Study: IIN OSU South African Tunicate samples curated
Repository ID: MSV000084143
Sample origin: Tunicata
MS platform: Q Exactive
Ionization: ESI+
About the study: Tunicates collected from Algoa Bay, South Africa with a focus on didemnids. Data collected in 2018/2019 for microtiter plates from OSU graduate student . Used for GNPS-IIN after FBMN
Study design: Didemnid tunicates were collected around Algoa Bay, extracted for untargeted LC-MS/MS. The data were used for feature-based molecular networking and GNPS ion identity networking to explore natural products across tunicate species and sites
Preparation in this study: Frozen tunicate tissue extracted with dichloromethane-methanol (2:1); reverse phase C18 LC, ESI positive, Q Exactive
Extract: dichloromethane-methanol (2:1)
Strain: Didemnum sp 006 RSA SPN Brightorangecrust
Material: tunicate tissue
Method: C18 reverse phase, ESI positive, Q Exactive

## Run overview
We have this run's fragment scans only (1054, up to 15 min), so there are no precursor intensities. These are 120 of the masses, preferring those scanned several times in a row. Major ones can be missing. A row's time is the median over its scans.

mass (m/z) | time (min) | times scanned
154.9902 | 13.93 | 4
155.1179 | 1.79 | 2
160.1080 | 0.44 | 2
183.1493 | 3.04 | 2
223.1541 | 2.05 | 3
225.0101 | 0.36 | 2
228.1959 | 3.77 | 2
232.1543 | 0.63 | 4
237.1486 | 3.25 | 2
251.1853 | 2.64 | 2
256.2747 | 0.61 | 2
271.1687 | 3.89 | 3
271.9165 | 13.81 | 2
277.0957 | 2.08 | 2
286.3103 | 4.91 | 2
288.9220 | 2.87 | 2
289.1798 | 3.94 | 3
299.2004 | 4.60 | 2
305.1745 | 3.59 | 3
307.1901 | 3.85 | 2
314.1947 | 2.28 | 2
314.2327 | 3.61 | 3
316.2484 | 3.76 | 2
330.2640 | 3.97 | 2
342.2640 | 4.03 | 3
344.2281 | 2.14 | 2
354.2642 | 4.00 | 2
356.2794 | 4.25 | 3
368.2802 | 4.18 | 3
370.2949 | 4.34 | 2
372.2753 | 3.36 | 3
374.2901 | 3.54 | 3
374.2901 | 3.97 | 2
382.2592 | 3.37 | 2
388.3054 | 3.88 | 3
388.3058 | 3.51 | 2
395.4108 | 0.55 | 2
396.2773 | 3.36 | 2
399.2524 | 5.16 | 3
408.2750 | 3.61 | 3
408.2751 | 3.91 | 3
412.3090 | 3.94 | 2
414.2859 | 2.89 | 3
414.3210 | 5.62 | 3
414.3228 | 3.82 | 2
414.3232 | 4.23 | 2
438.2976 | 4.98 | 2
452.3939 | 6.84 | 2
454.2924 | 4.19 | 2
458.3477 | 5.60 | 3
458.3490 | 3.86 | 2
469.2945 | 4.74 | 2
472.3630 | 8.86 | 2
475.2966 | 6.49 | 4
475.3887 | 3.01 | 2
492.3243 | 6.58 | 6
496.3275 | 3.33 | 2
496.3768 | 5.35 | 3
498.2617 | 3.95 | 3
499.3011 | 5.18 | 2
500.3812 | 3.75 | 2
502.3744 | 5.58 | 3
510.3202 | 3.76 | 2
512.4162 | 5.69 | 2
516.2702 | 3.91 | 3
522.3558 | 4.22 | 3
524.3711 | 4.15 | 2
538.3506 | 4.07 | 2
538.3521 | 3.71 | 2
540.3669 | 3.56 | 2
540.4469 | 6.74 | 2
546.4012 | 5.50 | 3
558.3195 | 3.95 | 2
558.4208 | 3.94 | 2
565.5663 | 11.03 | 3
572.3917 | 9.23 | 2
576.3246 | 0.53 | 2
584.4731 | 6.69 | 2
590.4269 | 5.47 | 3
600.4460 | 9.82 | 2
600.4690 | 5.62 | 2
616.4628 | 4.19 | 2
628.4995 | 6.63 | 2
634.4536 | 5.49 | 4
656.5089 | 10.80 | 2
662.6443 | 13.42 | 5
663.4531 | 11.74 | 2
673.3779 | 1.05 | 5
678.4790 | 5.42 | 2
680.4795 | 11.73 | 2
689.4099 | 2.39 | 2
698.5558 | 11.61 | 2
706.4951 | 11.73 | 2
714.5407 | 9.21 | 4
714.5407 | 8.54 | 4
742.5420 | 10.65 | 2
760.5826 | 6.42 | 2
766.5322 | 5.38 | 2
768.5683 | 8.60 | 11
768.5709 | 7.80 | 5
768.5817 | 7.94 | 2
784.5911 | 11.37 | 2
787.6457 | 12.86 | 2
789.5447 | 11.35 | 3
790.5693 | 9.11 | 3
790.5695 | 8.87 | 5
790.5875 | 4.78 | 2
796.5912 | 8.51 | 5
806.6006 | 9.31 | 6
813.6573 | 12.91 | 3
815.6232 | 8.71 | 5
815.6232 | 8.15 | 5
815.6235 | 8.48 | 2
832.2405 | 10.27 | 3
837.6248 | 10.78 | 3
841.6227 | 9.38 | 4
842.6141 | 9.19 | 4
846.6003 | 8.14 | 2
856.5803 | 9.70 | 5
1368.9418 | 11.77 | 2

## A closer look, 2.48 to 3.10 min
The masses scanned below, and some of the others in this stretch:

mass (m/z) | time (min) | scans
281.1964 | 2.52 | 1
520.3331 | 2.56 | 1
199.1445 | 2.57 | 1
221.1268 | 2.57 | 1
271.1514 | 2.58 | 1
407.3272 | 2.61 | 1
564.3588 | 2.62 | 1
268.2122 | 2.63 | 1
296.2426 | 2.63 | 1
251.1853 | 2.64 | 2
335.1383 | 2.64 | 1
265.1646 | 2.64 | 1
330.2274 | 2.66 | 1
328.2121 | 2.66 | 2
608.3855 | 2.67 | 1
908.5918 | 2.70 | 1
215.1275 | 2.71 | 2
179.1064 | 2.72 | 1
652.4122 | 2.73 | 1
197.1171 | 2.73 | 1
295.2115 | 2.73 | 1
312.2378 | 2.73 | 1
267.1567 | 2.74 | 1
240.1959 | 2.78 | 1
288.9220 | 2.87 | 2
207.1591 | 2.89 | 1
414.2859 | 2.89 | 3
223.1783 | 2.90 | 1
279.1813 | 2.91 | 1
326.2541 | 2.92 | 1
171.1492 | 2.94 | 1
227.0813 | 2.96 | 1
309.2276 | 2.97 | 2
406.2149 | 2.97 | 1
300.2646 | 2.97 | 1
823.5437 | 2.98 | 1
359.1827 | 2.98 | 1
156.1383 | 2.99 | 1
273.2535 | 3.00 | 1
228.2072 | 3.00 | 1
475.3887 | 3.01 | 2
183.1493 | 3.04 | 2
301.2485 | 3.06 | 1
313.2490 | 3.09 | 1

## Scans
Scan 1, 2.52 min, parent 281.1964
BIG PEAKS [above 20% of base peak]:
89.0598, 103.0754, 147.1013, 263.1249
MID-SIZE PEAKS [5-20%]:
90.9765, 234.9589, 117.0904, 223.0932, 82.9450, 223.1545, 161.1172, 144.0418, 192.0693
Ion C13H29O6+, likely [M+H]+ of C13H28O6; structure open.
Peak assignments:
223.1545: C10H23O5+ loss of C3H6O
161.1172: C8H17O3+
147.1013: C7H15O3+
117.0904: C6H13O2+
103.0754: C5H11O2+
89.0598: C4H9O2+
Ranked candidates for C13H28O6 [M+H]+:
COCCOCCCOCCOCCOCCOC (in silico): 0.11
CCOCCOCCOCOCCOCCOCC: 0.03
other: 0.86

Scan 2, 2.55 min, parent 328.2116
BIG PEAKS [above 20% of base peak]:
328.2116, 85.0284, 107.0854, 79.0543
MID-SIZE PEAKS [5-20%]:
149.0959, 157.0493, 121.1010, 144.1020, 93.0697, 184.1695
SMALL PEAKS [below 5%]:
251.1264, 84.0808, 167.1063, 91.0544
Level 3: CAR 10:2;O | C17H29NO5 | [M+H]+.
Peak assignments:
328.2116: C17H30NO5+ precursor
251.1264: C14H19O4+
184.1695: C11H22NO+
167.1063: C10H15O2+
157.0493: C7H9O4+
149.0959: C10H13O+
144.1020: C7H14NO2+
121.1010: C9H13+
107.0854: C8H11+
93.0697: C7H9+
91.0544: C7H7+
85.0284: C4H5O2+
84.0808: C5H10N+
79.0543: C6H7+

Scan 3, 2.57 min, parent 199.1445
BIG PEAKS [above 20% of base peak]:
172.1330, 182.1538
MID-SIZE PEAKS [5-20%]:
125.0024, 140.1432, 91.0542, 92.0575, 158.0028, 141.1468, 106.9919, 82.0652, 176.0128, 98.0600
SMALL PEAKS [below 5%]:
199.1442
Ion formula probably C10H19N2O2+. Another ion of the same compound would help confirm this.
Peak assignments:
199.1442: C10H19N2O2+ precursor
172.1330: C9H18NO2+ loss of HCN
140.1432: C9H18N+ loss of CHNO2
98.0600: C5H8NO+
91.0542: C7H7+
82.0652: C5H8N+

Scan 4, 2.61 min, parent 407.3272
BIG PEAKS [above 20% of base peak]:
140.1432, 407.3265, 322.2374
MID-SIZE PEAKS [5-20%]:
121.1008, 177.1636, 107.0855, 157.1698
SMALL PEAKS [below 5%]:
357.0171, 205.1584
Ion formula probably C24H43N2O3+.
Peak assignments:
407.3265: C24H43N2O3+ precursor
322.2374: C19H32NO3+ loss of C5H11N
205.1584: C14H21O+
177.1636: C13H21+
157.1698: C9H21N2+
140.1432: C9H18N+
121.1008: C9H13+
107.0855: C8H11+

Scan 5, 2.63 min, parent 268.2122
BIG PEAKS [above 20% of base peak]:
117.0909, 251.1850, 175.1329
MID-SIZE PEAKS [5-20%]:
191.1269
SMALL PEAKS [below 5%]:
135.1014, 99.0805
Ion C12H30NO5+, likely [M+NH4]+ of C12H26O5; structure open. Class: Organooxygen compounds.
Peak assignments:
251.1850: C12H27O5+ loss of NH3
191.1269: C9H19O4+
175.1329: C9H19O3+
135.1014: C6H15O3+
117.0909: C6H13O2+
99.0805: C6H11O+
Ranked candidates for C12H26O5 [M+NH4]+:
3-[3-[3-(3-hydroxypropoxy)propoxy]propoxy]propan-1-ol, OCCCOCCCOCCCOCCCO: 0.22
CC(O)COCC(C)OC(C)COCC(C)O: 0.10
CC(O)COC(C)COCC(C)OCC(C)O: 0.03
other: 0.65

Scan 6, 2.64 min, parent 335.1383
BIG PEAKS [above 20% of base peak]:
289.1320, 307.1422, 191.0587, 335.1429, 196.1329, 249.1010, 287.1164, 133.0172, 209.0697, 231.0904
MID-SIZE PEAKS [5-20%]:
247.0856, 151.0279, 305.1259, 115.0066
Likely metal adduct ion.

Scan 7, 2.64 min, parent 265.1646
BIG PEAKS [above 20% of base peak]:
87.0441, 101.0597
Tentatively 18-Crown-6, C1COCCOCCOCCOCCOCCO1 (C12H24O6, [M+H]+).
Peak assignments:
101.0597: C5H9O2+
87.0441: C4H7O2+
Ranked candidates for C12H24O6 [M+H]+:
18-Crown-6, C1COCCOCCOCCOCCOCCO1: 0.51
2-[2-[2-(2-ethoxyethoxy)ethoxy]ethoxy]ethyl acetate, CCOCCOCCOCCOCCOC(C)=O (in silico): 0.05
other: 0.44

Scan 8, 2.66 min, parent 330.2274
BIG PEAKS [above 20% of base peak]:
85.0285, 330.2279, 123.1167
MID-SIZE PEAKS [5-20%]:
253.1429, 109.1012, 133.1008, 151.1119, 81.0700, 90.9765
Lipid: CAR 10:1;O (C17H31NO5, [M+H]+). The places of the oxygens and of any double bond are not determined.
Peak assignments:
330.2279: C17H32NO5+ precursor
253.1429: C14H21O4+
151.1119: C10H15O+
133.1008: C10H13+
123.1167: C9H15+
109.1012: C8H13+
85.0285: C4H5O2+
81.0700: C6H9+

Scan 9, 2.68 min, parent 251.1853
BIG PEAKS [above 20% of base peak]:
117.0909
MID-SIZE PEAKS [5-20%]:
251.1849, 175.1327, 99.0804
Appears at about the same time as scan 5, and together they fit one molecule, C12H26O5, as [M+NH4]+ there and [M+H]+ here. The ion is then C12H27O5+.
Peak assignments:
251.1849: C12H27O5+ precursor
175.1327: C9H19O3+ loss of C3H8O2
117.0909: C6H13O2+
99.0804: C6H11O+

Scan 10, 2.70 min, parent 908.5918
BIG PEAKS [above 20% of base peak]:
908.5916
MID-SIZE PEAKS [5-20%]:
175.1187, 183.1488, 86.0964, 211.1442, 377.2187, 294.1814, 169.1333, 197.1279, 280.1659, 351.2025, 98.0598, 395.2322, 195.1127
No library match. No confident formula. Small ions: 86.0964 C5H12N+.

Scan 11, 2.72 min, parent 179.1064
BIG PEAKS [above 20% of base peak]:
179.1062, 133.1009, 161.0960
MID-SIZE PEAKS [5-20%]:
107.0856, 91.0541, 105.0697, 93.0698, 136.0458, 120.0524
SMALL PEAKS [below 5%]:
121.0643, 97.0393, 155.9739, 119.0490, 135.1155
Composition C11H15O2+; not identified further.
Peak assignments:
179.1062: C11H15O2+ precursor
161.0960: C11H13O+ loss of H2O
133.1009: C10H13+ loss of CH2O2
121.0643: C8H9O+ loss of C3H6O
119.0490: C8H7O+ loss of C3H8O
107.0856: C8H11+ loss of C3H4O2
105.0697: C8H9+ loss of C3H6O2
93.0698: C7H9+ loss of C4H6O2
91.0541: C7H7+ loss of C4H8O2

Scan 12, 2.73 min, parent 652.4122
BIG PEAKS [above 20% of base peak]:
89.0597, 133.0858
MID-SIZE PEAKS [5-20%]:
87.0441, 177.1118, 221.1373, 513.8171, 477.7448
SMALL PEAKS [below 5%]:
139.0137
[M+NH4]+ of C28H58O15, probably HO-PEG14-OH, OCCOCCOCCOCCOCCOCCOCCOCCOCCOCCOCCOCCOCCOCCO. Class: Organooxygen compounds.
Peak assignments:
221.1373: C10H21O5+ (*CCOCCOCCOCCOCCO)
177.1118: C8H17O4+ (*CCOCCOCCOCCO)
133.0858: C6H13O3+ (*CCOCCOCCO)
89.0597: C4H9O2+ (*CCOCCO)
87.0441: C4H7O2+
Ranked candidates for C28H58O15 [M+NH4]+:
HO-PEG14-OH, OCCOCCOCCOCCOCCOCCOCCOCCOCCOCCOCCOCCOCCOCCO: 0.85
other: 0.15

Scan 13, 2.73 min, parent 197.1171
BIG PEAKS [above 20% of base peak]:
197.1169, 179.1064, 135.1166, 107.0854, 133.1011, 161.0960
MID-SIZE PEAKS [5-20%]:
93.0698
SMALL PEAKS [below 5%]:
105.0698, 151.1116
Level 2: Loliolide | C11H16O3 | [M+H]+ | CC1(C)CC(O)CC2(C)OC(=O)C=C12.
Peak assignments:
197.1169: C11H17O3+ precursor
179.1064: C11H15O2+ loss of H2O
161.0960: C11H13O+ loss of 2 H2O
151.1116: C10H15O+ loss of CH2O2
135.1166: C10H15+ loss of CH2O3
133.1011: C10H13+ loss of CH2O2 + H2O
107.0854: C8H11+ loss of C3H6O3
105.0698: C8H9+ loss of C3H8O3
93.0698: C7H9+

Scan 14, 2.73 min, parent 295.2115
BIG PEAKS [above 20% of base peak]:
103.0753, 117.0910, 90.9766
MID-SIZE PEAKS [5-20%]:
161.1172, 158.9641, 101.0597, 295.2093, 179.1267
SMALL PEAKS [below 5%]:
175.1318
Ion C14H31O6+, likely [M+H]+ of C14H30O6; structure open.
Peak assignments:
295.2093: C14H31O6+ precursor
179.1267: C8H19O4+
175.1318: C9H19O3+
161.1172: C8H17O3+
117.0910: C6H13O2+
103.0753: C5H11O2+
101.0597: C5H9O2+
Ranked candidates for C14H30O6 [M+H]+:
CC(O)COC(C)COC(C)COC(C)COCCO (in silico): 0.07
OCCCOCCCOCCCOCCCOCCO (in silico): 0.06
other: 0.87

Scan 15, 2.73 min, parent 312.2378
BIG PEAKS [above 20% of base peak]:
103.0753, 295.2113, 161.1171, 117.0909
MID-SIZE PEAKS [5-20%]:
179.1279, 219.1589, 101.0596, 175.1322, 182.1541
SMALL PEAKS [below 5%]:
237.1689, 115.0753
Comes out with scan 14, and together they fit one molecule, C14H30O6, as [M+H]+ there and [M+NH4]+ here. So this ion is probably C14H34NO6+.
Peak assignments:
295.2113: C14H31O6+ loss of NH3
237.1689: C11H25O5+ loss of C3H9NO
219.1589: C11H23O4+
182.1541: C11H20NO+
179.1279: C8H19O4+
161.1171: C8H17O3+
117.0909: C6H13O2+
115.0753: C6H11O2+
103.0753: C5H11O2+
101.0596: C5H9O2+
Ranked candidates for C14H30O6 [M+NH4]+:
OCCCOCCCOCCCOCCOCCCO (in silico): 0.10
OCCCOCCCOCCCOCCCOCCO (in silico): 0.03
other: 0.87

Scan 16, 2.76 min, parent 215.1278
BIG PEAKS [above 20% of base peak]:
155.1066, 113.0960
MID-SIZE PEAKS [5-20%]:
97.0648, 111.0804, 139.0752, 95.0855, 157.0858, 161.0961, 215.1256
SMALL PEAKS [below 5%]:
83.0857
Tentatively 8,10-dioxoundecanoic acid, CC(=O)CC(=O)CCCCCCC(=O)O (C11H18O4, [M+H]+). Class: Keto acids and derivatives.
Peak assignments:
215.1256: C11H19O4+ precursor
161.0961: C11H13O+ loss of 3 H2O
157.0858: C8H13O3+ loss of C3H6O
155.1066: C9H15O2+ loss of C2H4O2
139.0752: C8H11O2+ loss of C3H8O2
113.0960: C7H13O+
111.0804: C7H11O+
97.0648: C6H9O+
95.0855: C7H11+
83.0857: C6H11+
Ranked candidates for C11H18O4 [M+H]+:
8,10-dioxoundecanoic acid, CC(=O)CC(=O)CCCCCCC(=O)O: 0.60
6,8-dioxononyl acetate, CC(=O)CC(=O)CCCCCOC(C)=O: 0.03
other: 0.37

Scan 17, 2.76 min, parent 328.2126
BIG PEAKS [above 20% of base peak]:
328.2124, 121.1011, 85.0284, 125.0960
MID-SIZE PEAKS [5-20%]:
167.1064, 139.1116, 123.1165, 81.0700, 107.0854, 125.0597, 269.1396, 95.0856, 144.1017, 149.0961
Ion formula probably C17H30NO5+.
Peak assignments:
328.2124: C17H30NO5+ precursor
269.1396: C14H21O5+ loss of C3H9N
167.1064: C10H15O2+
149.0961: C10H13O+
144.1017: C7H14NO2+
139.1116: C9H15O+
125.0960: C8H13O+
125.0597: C7H9O2+
123.1165: C9H15+
121.1011: C9H13+
107.0854: C8H11+
95.0856: C7H11+
85.0284: C4H5O2+
81.0700: C6H9+

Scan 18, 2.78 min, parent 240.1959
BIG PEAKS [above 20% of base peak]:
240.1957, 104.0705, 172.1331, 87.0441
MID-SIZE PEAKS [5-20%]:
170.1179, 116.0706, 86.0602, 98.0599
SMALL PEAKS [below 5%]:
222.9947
Ion C14H26NO2+, likely [M+H]+ of C14H25NO2; structure open.
Peak assignments:
240.1957: C14H26NO2+ precursor
172.1331: C9H18NO2+ loss of C5H8
170.1179: C9H16NO2+ loss of C5H10
116.0706: C5H10NO2+
104.0705: C4H10NO2+
98.0599: C5H8NO+
87.0441: C4H7O2+
86.0602: C4H8NO+
Ranked candidates for C14H25NO2 [M+H]+:
CC(C)=CCN(CC=C(C)C)CCCC(=O)O (in silico): 0.11
other: 0.89

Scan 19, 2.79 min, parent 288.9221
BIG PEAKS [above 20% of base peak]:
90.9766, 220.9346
Likely inorganic or metal-containing ion.

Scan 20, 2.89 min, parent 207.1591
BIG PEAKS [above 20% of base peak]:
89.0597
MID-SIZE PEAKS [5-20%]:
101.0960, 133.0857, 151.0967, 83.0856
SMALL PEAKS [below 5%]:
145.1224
C10H22O4, seen as [M+H]+; assigned to Triethylene glycol monobutyl ether, CCCCOCCOCCOCCO. Class: Organooxygen compounds.
Peak assignments:
151.0967: C6H15O4+ (*OCCOCCOCCO)
145.1224: C8H17O2+ (*CCOCCOCCCC)
133.0857: C6H13O3+ (*CCOCCOCCO)
101.0960: C6H13O+ (*CCOCCCC)
89.0597: C4H9O2+ (*CCOCCO)
83.0856: C6H11+
Ranked candidates for C10H22O4 [M+H]+:
Triethylene glycol monobutyl ether, CCCCOCCOCCOCCO: 0.98
other: 0.02

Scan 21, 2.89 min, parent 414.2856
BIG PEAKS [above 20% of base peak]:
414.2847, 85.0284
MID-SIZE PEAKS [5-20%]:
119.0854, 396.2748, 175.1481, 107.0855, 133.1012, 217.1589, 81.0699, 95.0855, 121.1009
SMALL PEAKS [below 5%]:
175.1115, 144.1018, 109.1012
CAR 15:2;O2, C22H39NO6, [M+H]+; acylcarnitine by its class-specific fragments.
Peak assignments:
414.2847: C22H40NO6+ precursor
396.2748: C22H38NO5+ loss of H2O
217.1589: C15H21O+
175.1481: C13H19+
175.1115: C12H15O+
144.1018: C7H14NO2+
133.1012: C10H13+
121.1009: C9H13+
119.0854: C9H11+
109.1012: C8H13+
107.0855: C8H11+
95.0855: C7H11+
85.0284: C4H5O2+
81.0699: C6H9+

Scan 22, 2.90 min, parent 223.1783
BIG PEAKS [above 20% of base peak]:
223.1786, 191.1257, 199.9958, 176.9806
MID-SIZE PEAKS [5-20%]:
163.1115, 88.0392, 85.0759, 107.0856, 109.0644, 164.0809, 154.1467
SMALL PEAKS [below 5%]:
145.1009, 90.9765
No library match. No confident formula. Small ions: 85.0759 C4H9N2+.

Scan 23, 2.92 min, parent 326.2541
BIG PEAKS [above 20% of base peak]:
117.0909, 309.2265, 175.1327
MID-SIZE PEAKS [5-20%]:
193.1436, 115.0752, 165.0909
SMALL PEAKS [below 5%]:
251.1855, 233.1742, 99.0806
Tentatively PPG (5), CC(O)COC(C)COC(C)COC(C)COC(C)CO or a related isomer (C15H32O6, [M+NH4]+).
Peak assignments:
309.2265: C15H33O6+ loss of NH3
251.1855: C12H27O5+ loss of C3H9NO
233.1742: C12H25O4+
193.1436: C9H21O4+
175.1327: C9H19O3+
165.0909: C10H13O2+
117.0909: C6H13O2+
115.0752: C6H11O2+
99.0806: C6H11O+
Ranked candidates for C15H32O6 [M+NH4]+:
PPG (5), CC(O)COC(C)COC(C)COC(C)COC(C)CO: 0.33
OCCCOCCCOCCCOCCCOCCCO: 0.22
CC(O)COCC(C)OCC(C)OCC(C)OCC(C)O (in silico): 0.06
CC(O)COC(C)COCC(C)OCC(C)OCC(C)O: 0.04
CC(O)COCC(C)OC(C)COCC(C)OC(C)CO: 0.03
other: 0.32

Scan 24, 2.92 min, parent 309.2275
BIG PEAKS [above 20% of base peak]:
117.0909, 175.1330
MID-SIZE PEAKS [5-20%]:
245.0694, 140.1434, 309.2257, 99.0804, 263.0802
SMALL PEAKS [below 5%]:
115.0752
Comes out with scan 23, and together they fit one molecule, C15H32O6, as [M+NH4]+ there and [M+H]+ here. The ion is then C15H33O6+.
Peak assignments:
309.2257: C15H33O6+ precursor
175.1330: C9H19O3+
117.0909: C6H13O2+
115.0752: C6H11O2+
99.0804: C6H11O+
Ranked candidates for C15H32O6 [M+H]+:
PPG (5), CC(O)COC(C)COC(C)COC(C)COC(C)CO: 0.20
OCCCOCCCOCCCOCCCOCCCO: 0.10
CC(O)COCC(C)OC(C)COCC(C)OC(C)CO: 0.08
CC(O)COC(C)COCC(C)OCC(C)OCC(C)O: 0.05
CC(O)COCC(C)OCC(C)OCC(C)OCC(C)O (in silico): 0.03
other: 0.54

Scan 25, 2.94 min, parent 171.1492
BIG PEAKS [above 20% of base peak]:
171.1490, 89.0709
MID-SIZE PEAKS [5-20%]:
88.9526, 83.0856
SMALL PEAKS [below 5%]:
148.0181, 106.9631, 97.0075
Ion C9H19N2O+, likely [M+H]+ of C9H18N2O; structure open.
Peak assignments:
171.1490: C9H19N2O+ precursor
89.0709: C3H9N2O+ loss of C6H10
83.0856: C6H11+ loss of C3H8N2O
Ranked candidates for C9H18N2O [M+H]+:
2-amino-N-cyclohexylpropanamide, CC(N)C(=O)NC1CCCCC1: 0.08
2-(methylamino)-N-(1-methylcyclopentyl)acetamide, CNCC(=O)NC1(C)CCCC1: 0.04
1-Cyclohexyl-3-ethylurea, CCNC(=O)NC1CCCCC1: 0.04
other: 0.84

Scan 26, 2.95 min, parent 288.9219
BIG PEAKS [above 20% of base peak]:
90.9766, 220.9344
Likely inorganic or metal-containing ion.

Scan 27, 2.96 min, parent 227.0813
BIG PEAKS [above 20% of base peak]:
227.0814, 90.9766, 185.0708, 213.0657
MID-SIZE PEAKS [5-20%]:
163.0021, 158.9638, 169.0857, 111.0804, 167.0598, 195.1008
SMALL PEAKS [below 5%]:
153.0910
Ion C13H11N2O2+, likely [M+H]+ of C13H10N2O2; structure open. The call may need more than this one scan.
Peak assignments:
227.0814: C13H11N2O2+ precursor
213.0657: C12H9N2O2+ loss of CH2
185.0708: C11H9N2O+ loss of C2H2O
167.0598: C11H7N2+ loss of C2H4O2
Ranked candidates for C13H10N2O2 [M+H]+:
methyl 9H-pyrido[3,4-b]indole-3-carboxylate, COC(=O)c1cc2c(cn1)[nH]c1ccccc12: 0.44
COC(=O)c1nccc2c1[nH]c1ccccc12: 0.09
other: 0.47

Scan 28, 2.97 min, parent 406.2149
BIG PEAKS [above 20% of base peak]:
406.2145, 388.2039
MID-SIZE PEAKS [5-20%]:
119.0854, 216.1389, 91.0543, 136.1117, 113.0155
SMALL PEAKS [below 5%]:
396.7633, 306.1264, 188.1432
Ion C23H33ClNO3+, likely [M+H]+ of C23H32ClNO3; structure open.
Peak assignments:
406.2145: C23H33ClNO3+ precursor
388.2039: C23H31ClNO2+ loss of H2O
306.1264: C17H21ClNO2+
216.1389: C14H18NO+
188.1432: C13H18N+
136.1117: C9H14N+
119.0854: C9H11+
113.0155: C6H6Cl+
91.0543: C7H7+
Ranked candidates for C23H32ClNO3 [M+H]+:
halichlorine, CC1C=CC(O)C=C(Cl)CCOC(=O)C2=CCC3CCCC4(CCCC14)N3C2: 0.19
other: 0.81

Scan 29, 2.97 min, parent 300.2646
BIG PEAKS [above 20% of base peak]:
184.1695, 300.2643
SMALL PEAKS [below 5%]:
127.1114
Ion formula probably C16H34N3O2+.
Peak assignments:
300.2643: C16H34N3O2+ precursor
184.1695: C11H22NO+
127.1114: C8H15O+

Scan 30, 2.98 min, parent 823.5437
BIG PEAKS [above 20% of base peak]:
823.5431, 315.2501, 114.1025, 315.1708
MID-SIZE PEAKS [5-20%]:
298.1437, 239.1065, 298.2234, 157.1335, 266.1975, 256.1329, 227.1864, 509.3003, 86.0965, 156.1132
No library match. No confident formula. Small ions: 157.1335 C8H17N2O+, 114.1025 C5H12N3+, 86.0965 C5H12N+.

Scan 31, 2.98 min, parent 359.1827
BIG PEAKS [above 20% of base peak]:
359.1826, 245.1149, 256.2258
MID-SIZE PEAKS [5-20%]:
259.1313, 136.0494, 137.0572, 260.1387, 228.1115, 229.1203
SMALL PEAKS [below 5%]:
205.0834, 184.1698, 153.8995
Ion formula probably C19H28NaO5+.
Peak assignments:
359.1826: C19H28NaO5+ precursor
260.1387: C14H21NaO3+•
245.1149: C13H18NaO3+
229.1203: C13H18NaO2+
228.1115: C13H17NaO2+•
205.0834: C10H14NaO3+
137.0572: C6H10NaO2+

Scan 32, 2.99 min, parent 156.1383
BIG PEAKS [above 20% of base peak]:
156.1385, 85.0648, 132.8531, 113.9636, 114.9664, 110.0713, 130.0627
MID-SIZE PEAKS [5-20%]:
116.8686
Ion formula probably C9H18NO+.

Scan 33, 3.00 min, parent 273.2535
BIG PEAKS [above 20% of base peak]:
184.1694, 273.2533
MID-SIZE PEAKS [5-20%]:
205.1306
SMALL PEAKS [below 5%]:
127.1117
Ion formula probably C15H33N2O2+.
Peak assignments:
273.2533: C15H33N2O2+ precursor
184.1694: C11H22NO+ loss of C4H11NO
127.1117: C8H15O+

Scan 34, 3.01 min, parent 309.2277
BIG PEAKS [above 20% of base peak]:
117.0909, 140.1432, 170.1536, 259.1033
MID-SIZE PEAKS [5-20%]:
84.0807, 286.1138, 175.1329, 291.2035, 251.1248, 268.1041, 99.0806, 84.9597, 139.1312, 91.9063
Comes out with scan 23, and together they fit one molecule, C15H32O6, as [M+NH4]+ there and [M+H]+ here. Going by this scan only: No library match. No confident formula. Small ions: 140.1432 C9H18N+, 99.0806 C6H11O+, 84.0807 C5H10N+.

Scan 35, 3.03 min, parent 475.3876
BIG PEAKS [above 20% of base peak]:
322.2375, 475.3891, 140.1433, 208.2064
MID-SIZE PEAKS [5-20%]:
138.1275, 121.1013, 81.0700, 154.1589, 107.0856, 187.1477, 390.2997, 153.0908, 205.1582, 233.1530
Composition C29H51N2O3+; not identified further.
Peak assignments:
475.3891: C29H51N2O3+ precursor
390.2997: C24H40NO3+ loss of C5H11N
322.2375: C19H32NO3+
233.1530: C15H21O2+
208.2064: C14H26N+
205.1582: C14H21O+
187.1477: C14H19+
154.1589: C10H20N+
153.0908: C9H13O2+
140.1433: C9H18N+
138.1275: C9H16N+
121.1013: C9H13+
107.0856: C8H11+
81.0700: C6H9+
Ranked candidates for C29H50N2O3 [M+H]+:
CC(C)=CCNCCCCN(CC=C(C)C)CC1C(C)=CCC2C1(C)CCC(O)C2(C)C(=O)O (in silico): 0.11
CC(C)=CCNCCCCN(CC=C(C)C)CC1C(C(=O)O)=CCC2C(C)(C)C(O)CCC12C (in silico): 0.05
CC(C)=CCNCCCCN(CC=C(C)C)CC1C(C)=CCC2C(C)(C)C(O)CCC12C(=O)O (in silico): 0.04
other: 0.80

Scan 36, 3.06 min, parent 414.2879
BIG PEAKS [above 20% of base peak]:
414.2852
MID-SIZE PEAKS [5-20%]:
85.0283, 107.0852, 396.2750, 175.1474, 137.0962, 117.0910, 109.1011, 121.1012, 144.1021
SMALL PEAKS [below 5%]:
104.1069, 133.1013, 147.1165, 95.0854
Ion formula probably C22H40NO6+.
Peak assignments:
414.2852: C22H40NO6+ precursor
396.2750: C22H38NO5+ loss of H2O
175.1474: C13H19+
147.1165: C11H15+
144.1021: C7H14NO2+
137.0962: C9H13O+
133.1013: C10H13+
121.1012: C9H13+
117.0910: C6H13O2+
109.1011: C8H13+
107.0852: C8H11+
104.1069: C5H14NO+
95.0854: C7H11+
85.0283: C4H5O2+

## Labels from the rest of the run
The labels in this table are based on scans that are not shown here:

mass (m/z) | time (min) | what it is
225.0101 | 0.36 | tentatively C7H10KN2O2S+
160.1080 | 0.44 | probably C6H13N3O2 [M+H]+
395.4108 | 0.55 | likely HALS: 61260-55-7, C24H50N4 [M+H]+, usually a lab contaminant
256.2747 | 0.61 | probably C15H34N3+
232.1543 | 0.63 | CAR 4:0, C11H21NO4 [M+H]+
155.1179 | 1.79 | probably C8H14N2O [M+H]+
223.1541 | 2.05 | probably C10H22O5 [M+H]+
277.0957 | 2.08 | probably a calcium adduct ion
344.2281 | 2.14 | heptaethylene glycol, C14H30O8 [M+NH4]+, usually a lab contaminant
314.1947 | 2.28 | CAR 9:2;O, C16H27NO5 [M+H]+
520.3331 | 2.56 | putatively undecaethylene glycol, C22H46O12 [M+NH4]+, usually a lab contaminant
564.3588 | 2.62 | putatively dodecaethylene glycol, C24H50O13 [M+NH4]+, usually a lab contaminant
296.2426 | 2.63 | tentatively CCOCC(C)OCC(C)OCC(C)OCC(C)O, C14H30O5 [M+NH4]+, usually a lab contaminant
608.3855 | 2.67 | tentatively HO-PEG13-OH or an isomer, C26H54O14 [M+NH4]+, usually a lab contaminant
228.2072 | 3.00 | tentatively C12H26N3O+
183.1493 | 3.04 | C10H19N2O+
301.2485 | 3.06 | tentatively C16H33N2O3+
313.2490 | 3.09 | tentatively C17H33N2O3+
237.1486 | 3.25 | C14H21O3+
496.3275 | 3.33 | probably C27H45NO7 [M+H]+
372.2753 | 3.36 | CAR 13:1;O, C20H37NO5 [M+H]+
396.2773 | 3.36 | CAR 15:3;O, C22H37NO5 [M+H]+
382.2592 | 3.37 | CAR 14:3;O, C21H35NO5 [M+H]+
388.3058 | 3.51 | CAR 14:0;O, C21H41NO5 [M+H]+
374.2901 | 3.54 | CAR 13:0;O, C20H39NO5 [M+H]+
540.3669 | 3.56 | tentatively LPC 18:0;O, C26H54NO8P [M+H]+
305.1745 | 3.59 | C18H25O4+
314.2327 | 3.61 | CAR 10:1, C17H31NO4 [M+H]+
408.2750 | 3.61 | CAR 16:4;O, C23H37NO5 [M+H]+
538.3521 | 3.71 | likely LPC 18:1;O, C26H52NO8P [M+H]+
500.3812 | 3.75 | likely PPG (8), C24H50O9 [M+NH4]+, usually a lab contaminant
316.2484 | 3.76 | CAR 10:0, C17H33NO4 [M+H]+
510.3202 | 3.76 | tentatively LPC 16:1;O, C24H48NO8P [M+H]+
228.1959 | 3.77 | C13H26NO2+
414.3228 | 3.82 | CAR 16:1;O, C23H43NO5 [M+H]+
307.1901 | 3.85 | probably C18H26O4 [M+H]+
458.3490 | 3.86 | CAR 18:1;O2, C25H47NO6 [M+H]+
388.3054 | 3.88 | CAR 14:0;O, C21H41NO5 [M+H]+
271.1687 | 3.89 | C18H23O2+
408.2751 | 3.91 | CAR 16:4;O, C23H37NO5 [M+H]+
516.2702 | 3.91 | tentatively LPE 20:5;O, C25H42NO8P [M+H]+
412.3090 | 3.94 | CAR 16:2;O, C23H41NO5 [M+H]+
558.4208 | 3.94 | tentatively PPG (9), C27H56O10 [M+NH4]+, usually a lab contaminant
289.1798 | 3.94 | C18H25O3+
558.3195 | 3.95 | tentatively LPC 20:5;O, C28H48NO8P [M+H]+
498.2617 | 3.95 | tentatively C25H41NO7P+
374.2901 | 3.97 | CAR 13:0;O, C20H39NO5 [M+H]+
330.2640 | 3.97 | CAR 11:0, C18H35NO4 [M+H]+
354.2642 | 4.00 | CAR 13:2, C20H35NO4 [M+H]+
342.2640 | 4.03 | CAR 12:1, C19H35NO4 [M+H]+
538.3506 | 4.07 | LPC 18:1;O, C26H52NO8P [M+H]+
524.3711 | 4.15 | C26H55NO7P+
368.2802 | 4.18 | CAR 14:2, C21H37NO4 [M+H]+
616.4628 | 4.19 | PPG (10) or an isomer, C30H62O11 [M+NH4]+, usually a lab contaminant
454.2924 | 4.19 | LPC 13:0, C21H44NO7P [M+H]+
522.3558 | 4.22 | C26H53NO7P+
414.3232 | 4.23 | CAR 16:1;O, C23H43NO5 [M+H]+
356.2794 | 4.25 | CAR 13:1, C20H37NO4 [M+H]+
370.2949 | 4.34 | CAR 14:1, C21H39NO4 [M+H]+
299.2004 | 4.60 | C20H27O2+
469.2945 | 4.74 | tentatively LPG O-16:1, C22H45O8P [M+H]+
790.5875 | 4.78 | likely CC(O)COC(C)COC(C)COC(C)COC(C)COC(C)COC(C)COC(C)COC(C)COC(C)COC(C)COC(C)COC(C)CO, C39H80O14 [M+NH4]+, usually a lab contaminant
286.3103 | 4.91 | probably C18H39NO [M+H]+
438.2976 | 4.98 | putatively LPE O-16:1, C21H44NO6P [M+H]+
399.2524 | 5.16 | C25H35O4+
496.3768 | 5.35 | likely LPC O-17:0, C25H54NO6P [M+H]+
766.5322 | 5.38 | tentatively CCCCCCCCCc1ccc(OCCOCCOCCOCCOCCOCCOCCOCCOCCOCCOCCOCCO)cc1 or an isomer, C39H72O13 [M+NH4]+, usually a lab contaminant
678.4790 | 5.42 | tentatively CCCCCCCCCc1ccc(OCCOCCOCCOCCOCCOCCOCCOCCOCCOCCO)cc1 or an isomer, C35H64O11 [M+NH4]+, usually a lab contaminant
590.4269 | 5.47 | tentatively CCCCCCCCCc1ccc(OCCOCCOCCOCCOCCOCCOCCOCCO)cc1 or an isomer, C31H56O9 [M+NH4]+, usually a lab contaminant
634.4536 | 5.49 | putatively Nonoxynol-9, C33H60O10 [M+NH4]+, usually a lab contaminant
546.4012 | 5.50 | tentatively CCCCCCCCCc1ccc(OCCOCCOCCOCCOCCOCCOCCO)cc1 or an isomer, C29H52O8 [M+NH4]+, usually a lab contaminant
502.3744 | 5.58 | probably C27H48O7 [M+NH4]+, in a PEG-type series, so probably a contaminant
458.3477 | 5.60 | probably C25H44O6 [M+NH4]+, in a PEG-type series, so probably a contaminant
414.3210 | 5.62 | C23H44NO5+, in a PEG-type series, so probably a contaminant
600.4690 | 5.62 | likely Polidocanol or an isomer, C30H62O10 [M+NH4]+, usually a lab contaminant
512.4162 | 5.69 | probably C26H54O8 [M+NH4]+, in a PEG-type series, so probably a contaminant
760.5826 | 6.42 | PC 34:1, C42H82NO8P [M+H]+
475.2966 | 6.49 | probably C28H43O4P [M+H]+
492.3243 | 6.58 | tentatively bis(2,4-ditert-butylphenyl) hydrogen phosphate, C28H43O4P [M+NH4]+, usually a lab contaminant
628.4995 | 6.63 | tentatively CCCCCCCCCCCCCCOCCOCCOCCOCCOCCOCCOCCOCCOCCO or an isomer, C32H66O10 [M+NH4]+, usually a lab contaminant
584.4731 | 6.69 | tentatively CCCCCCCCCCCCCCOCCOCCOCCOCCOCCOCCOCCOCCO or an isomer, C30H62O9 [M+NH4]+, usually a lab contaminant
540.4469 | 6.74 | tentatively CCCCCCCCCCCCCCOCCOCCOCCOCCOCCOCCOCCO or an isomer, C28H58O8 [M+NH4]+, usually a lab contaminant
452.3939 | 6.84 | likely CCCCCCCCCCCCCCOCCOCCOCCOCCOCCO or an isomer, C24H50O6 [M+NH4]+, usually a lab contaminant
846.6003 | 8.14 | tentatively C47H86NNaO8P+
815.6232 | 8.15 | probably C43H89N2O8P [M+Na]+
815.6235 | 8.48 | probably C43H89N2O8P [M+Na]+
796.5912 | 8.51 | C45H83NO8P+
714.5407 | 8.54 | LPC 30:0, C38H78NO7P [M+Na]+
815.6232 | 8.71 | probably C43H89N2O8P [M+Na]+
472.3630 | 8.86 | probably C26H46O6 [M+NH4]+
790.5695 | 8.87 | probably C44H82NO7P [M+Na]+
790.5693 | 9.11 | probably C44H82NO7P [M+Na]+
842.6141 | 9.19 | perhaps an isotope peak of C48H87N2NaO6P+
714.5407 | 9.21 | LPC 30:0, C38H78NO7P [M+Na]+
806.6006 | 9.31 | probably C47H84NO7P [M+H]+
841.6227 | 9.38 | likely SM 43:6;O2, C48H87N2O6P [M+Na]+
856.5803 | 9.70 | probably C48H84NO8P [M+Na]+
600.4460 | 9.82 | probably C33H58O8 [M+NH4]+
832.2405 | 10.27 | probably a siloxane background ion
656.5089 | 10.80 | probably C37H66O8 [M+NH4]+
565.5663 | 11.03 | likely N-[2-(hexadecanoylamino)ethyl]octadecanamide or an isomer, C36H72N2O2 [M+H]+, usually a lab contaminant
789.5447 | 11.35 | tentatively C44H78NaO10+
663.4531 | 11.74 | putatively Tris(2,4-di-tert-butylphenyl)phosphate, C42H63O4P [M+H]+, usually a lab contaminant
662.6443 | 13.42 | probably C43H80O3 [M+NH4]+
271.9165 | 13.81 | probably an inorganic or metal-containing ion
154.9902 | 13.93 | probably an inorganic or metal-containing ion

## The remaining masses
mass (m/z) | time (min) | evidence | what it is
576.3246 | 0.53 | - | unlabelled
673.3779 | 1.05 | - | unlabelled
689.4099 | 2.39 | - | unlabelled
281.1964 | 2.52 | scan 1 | probably C13H28O6 [M+H]+
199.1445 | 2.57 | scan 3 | tentatively C10H19N2O2+
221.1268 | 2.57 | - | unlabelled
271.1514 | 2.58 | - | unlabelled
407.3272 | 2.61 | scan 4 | tentatively C24H43N2O3+
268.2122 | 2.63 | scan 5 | probably C12H26O5 [M+NH4]+
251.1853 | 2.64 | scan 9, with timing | probably [M+H]+ of the molecule that gives 268.2122 (C12H26O5)
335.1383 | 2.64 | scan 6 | probably a metal adduct ion
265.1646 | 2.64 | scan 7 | tentatively 18-Crown-6, C12H24O6 [M+H]+, usually a lab contaminant
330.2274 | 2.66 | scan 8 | CAR 10:1;O, C17H31NO5 [M+H]+
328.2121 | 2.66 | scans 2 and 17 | CAR 10:2;O, C17H29NO5 [M+H]+
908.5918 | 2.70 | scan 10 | unlabelled
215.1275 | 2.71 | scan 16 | tentatively 8,10-dioxoundecanoic acid, C11H18O4 [M+H]+
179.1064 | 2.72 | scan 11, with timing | probably [M+H-H2O]+ of the molecule that gives 197.1171 (putatively Loliolide)
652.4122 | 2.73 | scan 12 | likely HO-PEG14-OH, C28H58O15 [M+NH4]+, usually a lab contaminant
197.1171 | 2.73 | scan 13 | putatively Loliolide, C11H16O3 [M+H]+
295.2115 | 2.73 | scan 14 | probably C14H30O6 [M+H]+
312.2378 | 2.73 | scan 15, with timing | probably [M+NH4]+ of the molecule that gives 295.2115 (C14H30O6)
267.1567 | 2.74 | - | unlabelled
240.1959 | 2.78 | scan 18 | probably C14H25NO2 [M+H]+
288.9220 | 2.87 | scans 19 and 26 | probably an inorganic or metal-containing ion
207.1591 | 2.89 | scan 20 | Triethylene glycol monobutyl ether, C10H22O4 [M+H]+, usually a lab contaminant
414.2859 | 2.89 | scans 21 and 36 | CAR 15:2;O2, C22H39NO6 [M+H]+
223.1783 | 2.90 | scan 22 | unlabelled
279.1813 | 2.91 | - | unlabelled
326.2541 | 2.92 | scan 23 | tentatively PPG (5) or an isomer, C15H32O6 [M+NH4]+, usually a lab contaminant
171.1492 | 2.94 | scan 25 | probably C9H18N2O [M+H]+
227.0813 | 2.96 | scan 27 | probably C13H10N2O2 [M+H]+
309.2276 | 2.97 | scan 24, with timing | probably [M+H]+ of the molecule that gives 326.2541 (tentatively PPG (5) or an isomer), usually a lab contaminant
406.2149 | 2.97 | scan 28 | probably C23H32ClNO3 [M+H]+
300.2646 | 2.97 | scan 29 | tentatively C16H34N3O2+
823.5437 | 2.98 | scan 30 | unlabelled
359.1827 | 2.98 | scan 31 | tentatively C19H28NaO5+
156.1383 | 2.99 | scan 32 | tentatively C9H18NO+
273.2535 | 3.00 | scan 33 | tentatively C15H33N2O2+
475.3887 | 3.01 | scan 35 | C29H51N2O3+
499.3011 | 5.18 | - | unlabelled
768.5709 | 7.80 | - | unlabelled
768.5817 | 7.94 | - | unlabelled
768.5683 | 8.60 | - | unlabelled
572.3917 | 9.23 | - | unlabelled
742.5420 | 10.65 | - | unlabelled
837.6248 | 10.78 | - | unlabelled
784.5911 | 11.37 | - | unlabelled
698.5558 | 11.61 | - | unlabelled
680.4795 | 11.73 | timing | probably [M+NH4]+ of the molecule that gives 663.4531 (putatively Tris(2,4-di-tert-butylphenyl)phosphate), usually a lab contaminant
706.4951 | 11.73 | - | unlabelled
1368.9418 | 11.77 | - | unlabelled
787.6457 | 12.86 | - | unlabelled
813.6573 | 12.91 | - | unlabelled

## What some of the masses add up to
- At 2.63 min, 2 masses probably come from one molecule, C12H26O5: 268.2122 [M+NH4]+ and 251.1853 [M+H]+.
- At 2.73 min, 2 masses probably come from one molecule, putatively Loliolide (C11H16O3): 197.1171 [M+H]+ and 179.1064 [M+H-H2O]+.
- At 2.73 min, 2 masses probably come from one molecule, C14H30O6: 295.2115 [M+H]+ and 312.2378 [M+NH4]+.
- At 2.92 min, 2 masses probably come from one molecule, tentatively PPG (5) or an isomer (C15H32O6), usually a lab contaminant: 326.2541 [M+NH4]+ and 309.2276 [M+H]+.
- At 11.74 min, 2 masses probably come from one molecule, putatively Tris(2,4-di-tert-butylphenyl)phosphate (C42H63O4P), usually a lab contaminant: 663.4531 [M+H]+ and 680.4795 [M+NH4]+.